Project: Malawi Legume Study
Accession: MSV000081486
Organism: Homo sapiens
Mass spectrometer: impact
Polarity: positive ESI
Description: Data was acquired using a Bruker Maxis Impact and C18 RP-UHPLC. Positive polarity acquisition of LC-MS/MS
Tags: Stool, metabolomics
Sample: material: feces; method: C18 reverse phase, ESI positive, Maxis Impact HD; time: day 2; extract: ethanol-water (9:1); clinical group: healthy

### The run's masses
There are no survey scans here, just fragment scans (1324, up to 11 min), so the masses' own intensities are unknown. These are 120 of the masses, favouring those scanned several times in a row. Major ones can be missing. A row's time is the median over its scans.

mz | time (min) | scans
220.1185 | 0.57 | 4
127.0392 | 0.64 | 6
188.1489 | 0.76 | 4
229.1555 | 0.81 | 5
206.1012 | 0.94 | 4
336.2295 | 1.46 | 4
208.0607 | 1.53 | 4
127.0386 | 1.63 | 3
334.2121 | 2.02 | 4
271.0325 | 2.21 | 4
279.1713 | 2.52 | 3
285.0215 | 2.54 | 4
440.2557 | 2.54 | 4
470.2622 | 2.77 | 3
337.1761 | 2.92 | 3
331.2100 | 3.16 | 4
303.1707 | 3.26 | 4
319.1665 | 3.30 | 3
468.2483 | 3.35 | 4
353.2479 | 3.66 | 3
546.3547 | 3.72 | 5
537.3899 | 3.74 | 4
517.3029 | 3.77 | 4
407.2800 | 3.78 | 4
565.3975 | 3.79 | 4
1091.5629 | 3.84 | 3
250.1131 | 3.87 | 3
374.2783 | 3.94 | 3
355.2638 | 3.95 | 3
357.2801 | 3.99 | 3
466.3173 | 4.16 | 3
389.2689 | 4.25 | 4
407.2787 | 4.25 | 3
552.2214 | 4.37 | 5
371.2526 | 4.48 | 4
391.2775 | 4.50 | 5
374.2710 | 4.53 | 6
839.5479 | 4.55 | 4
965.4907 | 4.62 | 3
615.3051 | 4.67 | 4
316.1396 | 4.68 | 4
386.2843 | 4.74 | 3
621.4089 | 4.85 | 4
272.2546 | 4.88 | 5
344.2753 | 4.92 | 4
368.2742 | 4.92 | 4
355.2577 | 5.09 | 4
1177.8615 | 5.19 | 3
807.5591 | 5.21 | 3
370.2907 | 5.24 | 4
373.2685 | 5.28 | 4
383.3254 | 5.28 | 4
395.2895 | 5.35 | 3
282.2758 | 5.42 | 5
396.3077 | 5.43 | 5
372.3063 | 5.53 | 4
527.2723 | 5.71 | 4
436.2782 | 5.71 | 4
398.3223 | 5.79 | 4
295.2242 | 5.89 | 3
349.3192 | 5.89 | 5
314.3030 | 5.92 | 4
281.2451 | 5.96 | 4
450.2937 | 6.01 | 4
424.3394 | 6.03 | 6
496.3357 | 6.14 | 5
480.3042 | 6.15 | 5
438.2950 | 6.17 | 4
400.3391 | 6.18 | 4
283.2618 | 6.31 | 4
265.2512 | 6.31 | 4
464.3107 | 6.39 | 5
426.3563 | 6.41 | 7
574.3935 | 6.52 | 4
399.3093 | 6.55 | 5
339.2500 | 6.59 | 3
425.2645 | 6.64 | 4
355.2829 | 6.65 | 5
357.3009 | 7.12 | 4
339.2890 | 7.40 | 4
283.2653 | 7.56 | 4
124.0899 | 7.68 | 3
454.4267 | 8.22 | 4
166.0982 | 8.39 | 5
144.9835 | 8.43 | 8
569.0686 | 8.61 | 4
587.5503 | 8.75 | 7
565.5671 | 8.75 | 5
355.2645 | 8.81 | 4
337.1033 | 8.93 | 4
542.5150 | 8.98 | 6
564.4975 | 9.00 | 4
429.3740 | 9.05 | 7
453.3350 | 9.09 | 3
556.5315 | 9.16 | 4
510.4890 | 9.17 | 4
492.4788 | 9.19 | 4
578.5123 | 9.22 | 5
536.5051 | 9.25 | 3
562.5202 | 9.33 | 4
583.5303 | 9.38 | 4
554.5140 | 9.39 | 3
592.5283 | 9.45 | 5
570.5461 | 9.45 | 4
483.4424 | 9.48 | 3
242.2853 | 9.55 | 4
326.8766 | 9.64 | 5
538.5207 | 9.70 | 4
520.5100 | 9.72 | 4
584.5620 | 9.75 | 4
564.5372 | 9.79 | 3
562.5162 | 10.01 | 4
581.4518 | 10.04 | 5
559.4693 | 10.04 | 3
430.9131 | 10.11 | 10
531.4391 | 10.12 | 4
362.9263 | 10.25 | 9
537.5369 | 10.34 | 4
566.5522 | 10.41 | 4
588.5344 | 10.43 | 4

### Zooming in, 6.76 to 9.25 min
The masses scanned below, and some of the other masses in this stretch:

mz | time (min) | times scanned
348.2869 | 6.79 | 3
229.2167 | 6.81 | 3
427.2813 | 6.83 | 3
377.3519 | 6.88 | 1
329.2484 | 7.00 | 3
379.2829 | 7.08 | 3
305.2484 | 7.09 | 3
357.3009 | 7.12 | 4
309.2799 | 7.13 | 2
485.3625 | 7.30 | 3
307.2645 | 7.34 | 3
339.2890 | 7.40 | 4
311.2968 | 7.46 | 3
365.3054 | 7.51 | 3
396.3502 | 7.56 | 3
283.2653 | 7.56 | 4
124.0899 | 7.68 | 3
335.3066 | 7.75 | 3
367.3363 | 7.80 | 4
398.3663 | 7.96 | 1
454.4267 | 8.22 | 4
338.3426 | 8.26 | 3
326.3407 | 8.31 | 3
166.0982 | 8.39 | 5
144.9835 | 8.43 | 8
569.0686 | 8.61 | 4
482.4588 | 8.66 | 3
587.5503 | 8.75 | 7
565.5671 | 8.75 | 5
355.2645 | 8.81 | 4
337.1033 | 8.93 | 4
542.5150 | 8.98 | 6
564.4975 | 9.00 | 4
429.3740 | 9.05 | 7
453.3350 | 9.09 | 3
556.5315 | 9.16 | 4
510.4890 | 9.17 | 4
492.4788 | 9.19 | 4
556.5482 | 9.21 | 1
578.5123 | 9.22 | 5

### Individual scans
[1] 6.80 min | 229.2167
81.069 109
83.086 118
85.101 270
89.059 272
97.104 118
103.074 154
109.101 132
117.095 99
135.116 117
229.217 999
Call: The ion is C14H29O2+. Likely class: Fatty Acyls.
Peak assignments:
81.069 C6H9+
83.086 C6H11+
85.101 C6H13+
103.074 C5H11O2+
109.101 C8H13+
229.217 C14H29O2+ (precursor)

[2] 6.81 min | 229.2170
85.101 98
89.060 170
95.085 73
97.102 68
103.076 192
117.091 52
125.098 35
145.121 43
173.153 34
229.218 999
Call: The ion is C14H29O2+. Likely class: Fatty Acyls.
Peak assignments:
85.101 C6H13+
95.085 C7H11+
97.102 C7H13+
103.076 C5H11O2+
117.091 C6H13O2+
173.153 C10H21O2+ (C4H8 lost)
229.218 C14H29O2+ (precursor)

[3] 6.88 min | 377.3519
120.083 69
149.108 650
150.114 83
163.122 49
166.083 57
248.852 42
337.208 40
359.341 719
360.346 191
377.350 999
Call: Precursor loses H2O to 359.341. Formula candidates: C24H45N2O+, score 0.94. If right, neutral C24H44N2O, [M+H]+. If C24H45N2O+: fragments: 359.341 C24H43N2+, 163.122 C10H15N2+, 149.108 C9H13N2+.

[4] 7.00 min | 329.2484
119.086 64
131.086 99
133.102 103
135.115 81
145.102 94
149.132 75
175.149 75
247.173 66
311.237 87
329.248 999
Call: The ion is C22H33O2+.
Peak assignments:
119.086 C9H11+
131.086 C10H11+
133.102 C10H13+
145.102 C11H13+
149.132 C11H17+
175.149 C13H19+
311.237 C22H31O+ (H2O lost)
329.248 C22H33O2+ (precursor)

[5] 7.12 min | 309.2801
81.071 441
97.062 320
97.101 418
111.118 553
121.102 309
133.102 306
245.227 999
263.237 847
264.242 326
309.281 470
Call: C20H37O2+; most likely C20H36O2 as [M+H]+. No structure assigned. Likely class: Fatty Acyls.
Peak assignments:
81.071 C6H9+
97.101 C7H13+
121.102 C9H13+
133.102 C10H13+
245.227 C18H29+
263.237 C18H31O+ (C2H6O lost)
309.281 C20H37O2+ (precursor)

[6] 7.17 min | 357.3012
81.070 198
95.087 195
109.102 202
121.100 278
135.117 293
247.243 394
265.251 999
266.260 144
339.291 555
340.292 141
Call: Tentative: MG 18:1 (C21H40O4, [M+H]+). (monoacylglycerol).
Peak assignments:
81.070 C6H9+
95.087 C7H11+
109.102 C8H13+
121.100 C9H13+
135.117 C10H15+
247.243 C18H31+
265.251 C18H33O+ (C3H8O3 lost)
339.291 C21H39O3+ (H2O lost)

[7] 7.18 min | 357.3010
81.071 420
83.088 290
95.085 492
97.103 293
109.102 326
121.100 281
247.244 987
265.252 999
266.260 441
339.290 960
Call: Tentative: MG 18:1 (C21H40O4, [M+H]+). Compound class: monoacylglycerol.
Peak assignments:
95.085 C7H11+
109.102 C8H13+
121.100 C9H13+
247.244 C18H31+
265.252 C18H33O+ (C3H8O3 lost)
339.290 C21H39O3+ (H2O lost)

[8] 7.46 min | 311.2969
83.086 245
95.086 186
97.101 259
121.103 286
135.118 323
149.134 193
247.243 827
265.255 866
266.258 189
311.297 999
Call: C20H39O2+; most likely C20H38O2 as [M+H]+. No structure assigned. Likely class: Fatty Acyls.
Peak assignments:
83.086 C6H11+
95.086 C7H11+
97.101 C7H13+
247.243 C18H31+
265.255 C18H33O+ (C2H6O lost)
311.297 C20H39O2+ (precursor)

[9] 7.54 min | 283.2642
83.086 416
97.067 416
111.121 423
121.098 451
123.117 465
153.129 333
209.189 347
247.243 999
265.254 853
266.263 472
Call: The ion is C18H35O2+.
Peak assignments:
83.086 C6H11+
123.117 C9H15+
153.129 C10H17O+
209.189 C14H25O+ (C4H10O lost)
247.243 C18H31+ (2 H2O lost)
265.254 C18H33O+ (H2O lost)

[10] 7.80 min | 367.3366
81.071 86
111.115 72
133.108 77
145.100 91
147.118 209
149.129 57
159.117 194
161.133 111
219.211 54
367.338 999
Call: The ion is C27H43+. Likely class: Steroids and steroid derivatives.
Structure candidates for C27H46O2 [M+H-2H2O]+, most likely first:
22R-hydroxycholesterol (LMST01010086), CC(C)CCC(O)C(C)C1CCC2C3CC=C4CC(O)CCC4(C)C3CCC12C (0.24)
20S-Hydroxycholesterol, CC(C)CCCC(C)(O)C1CCC2C3CC=C4CC(O)CCC4(C)C3CCC21C (0.06)
none of these (0.70)
Peak assignments:
81.071 C6H9+
147.118 C11H15+
159.117 C12H15+
161.133 C12H17+
219.211 C16H27+
367.338 C27H43+ (precursor)

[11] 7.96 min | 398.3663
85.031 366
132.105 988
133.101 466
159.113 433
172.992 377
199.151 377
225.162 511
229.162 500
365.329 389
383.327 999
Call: Ion formula probably C24H48NO3+. This scan alone may not settle the call. Much of the strong signal is not assigned to this ion.

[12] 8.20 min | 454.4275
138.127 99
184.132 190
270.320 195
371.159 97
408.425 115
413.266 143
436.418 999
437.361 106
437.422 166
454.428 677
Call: The ion is C28H56NO3+.
Structure candidates for C28H55NO3 [M+H]+, most likely first:
10-(octadecylamino)-10-oxodecanoic acid, CCCCCCCCCCCCCCCCCCNC(=O)CCCCCCCCC(=O)O (0.14)
none of these (0.86)
Peak assignments:
138.127 C9H16N+
436.418 C28H54NO2+ (H2O lost)
454.428 C28H56NO3+ (precursor)

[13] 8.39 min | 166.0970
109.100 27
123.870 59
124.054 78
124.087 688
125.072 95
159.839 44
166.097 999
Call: C8H12N3O+; most likely C8H11N3O as [M+H]+. No structure assigned. Likely class: Organonitrogen compounds.
Structure candidates for C8H11N3O [M+H]+, most likely first:
N-(4,6-dimethylpyrimidin-2-yl)acetamide, CC(=O)Nc1nc(C)cc(C)n1 (0.05)
N-(2,5-dimethylpyrimidin-4-yl)acetamide, CC(=O)Nc1nc(C)ncc1C (in silico) (0.05)
none of these (0.90)
Peak assignments:
124.087 C6H10N3+ (C2H2O lost)
125.072 C6H9N2O+ (C2H3N lost)
166.097 C8H12N3O+ (precursor)

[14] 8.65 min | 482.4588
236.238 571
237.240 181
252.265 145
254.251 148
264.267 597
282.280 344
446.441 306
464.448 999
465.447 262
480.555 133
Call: ceramide; Cer 30:1;O2; C30H59NO3; [M+H]+.
Peak assignments:
236.238 C16H30N+
264.267 C18H34N+
282.280 C18H36NO+
464.448 C30H58NO2+ (H2O lost)

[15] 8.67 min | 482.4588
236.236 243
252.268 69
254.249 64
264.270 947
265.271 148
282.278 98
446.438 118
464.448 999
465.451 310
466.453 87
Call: [M+H]+ of Cer 18:1;O2/12:0, C30H59NO3 (rule-based lipid annotation).
Peak assignments:
236.236 C16H30N+
252.268 C17H34N+
254.249 C16H32NO+
264.270 C18H34N+
282.278 C18H36NO+
446.438 C30H56NO+ (2 H2O lost)
464.448 C30H58NO2+ (H2O lost)

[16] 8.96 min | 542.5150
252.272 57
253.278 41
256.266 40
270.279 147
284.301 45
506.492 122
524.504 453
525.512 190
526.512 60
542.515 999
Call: C33H68NO4+; most likely C33H67NO4 as [M+H]+. No structure assigned. Likely class: Sphingolipids.
Peak assignments:
270.279 C17H36NO+
506.492 C33H64NO2+ (2 H2O lost)
524.504 C33H66NO3+ (H2O lost)
542.515 C33H68NO4+ (precursor)

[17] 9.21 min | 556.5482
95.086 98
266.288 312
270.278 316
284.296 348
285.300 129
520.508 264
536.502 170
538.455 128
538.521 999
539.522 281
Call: Fragments with one fitting formula: 95.086 C7H11+.

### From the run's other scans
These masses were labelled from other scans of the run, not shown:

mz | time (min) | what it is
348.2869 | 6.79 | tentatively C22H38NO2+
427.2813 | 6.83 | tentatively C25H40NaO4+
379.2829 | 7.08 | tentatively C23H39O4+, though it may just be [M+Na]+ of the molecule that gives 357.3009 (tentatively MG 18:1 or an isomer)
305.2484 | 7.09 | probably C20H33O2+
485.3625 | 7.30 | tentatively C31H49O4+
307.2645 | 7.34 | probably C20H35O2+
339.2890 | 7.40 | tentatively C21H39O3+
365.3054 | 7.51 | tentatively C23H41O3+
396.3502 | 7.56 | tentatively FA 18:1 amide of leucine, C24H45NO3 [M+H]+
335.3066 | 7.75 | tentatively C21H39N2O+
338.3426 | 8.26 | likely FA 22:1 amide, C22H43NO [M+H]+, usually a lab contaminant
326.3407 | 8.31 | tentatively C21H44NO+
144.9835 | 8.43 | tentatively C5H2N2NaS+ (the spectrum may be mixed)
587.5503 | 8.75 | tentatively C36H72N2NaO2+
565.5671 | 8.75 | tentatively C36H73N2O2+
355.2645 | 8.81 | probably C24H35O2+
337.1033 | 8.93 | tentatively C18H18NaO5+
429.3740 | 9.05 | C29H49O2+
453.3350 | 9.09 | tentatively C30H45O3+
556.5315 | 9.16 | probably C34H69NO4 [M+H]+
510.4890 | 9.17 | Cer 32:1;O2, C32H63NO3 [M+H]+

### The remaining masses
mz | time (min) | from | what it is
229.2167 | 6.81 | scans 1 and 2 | C14H29O2+
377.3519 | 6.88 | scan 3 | unlabelled
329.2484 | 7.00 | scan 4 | C22H33O2+
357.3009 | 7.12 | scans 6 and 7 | tentatively MG 18:1 or an isomer, C21H40O4 [M+H]+
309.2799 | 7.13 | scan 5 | probably C20H36O2 [M+H]+
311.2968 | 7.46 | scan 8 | probably C20H38O2 [M+H]+
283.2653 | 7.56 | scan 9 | C18H35O2+
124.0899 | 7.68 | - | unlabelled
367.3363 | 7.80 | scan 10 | C27H43+
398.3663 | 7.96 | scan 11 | tentatively C24H48NO3+ (the spectrum may be mixed)
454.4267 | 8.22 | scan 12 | C28H56NO3+
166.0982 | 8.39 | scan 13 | probably C8H11N3O [M+H]+
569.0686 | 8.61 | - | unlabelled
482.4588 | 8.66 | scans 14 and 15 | Cer 30:1;O2, C30H59NO3 [M+H]+
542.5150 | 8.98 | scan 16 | probably C33H67NO4 [M+H]+
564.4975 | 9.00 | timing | probably [M+Na]+ of the molecule that gives 542.5150 (C33H67NO4)
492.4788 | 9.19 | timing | probably [M+H-H2O]+ of the molecule that gives 510.4890 (Cer 32:1;O2)
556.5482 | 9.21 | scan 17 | unlabelled
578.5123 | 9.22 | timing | probably [M+Na]+ of the molecule that gives 556.5315 (C34H69NO4)

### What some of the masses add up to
- At 8.98 min, 2 masses probably come from one molecule, C33H67NO4: 542.5150 [M+H]+ and 564.4975 [M+Na]+.
- At 9.16 min, 2 masses probably come from one molecule, C34H69NO4: 556.5315 [M+H]+ and 578.5123 [M+Na]+.
- At 9.17 min, 2 masses probably come from one molecule, Cer 32:1;O2 (C32H63NO3): 510.4890 [M+H]+ and 492.4788 [M+H-H2O]+.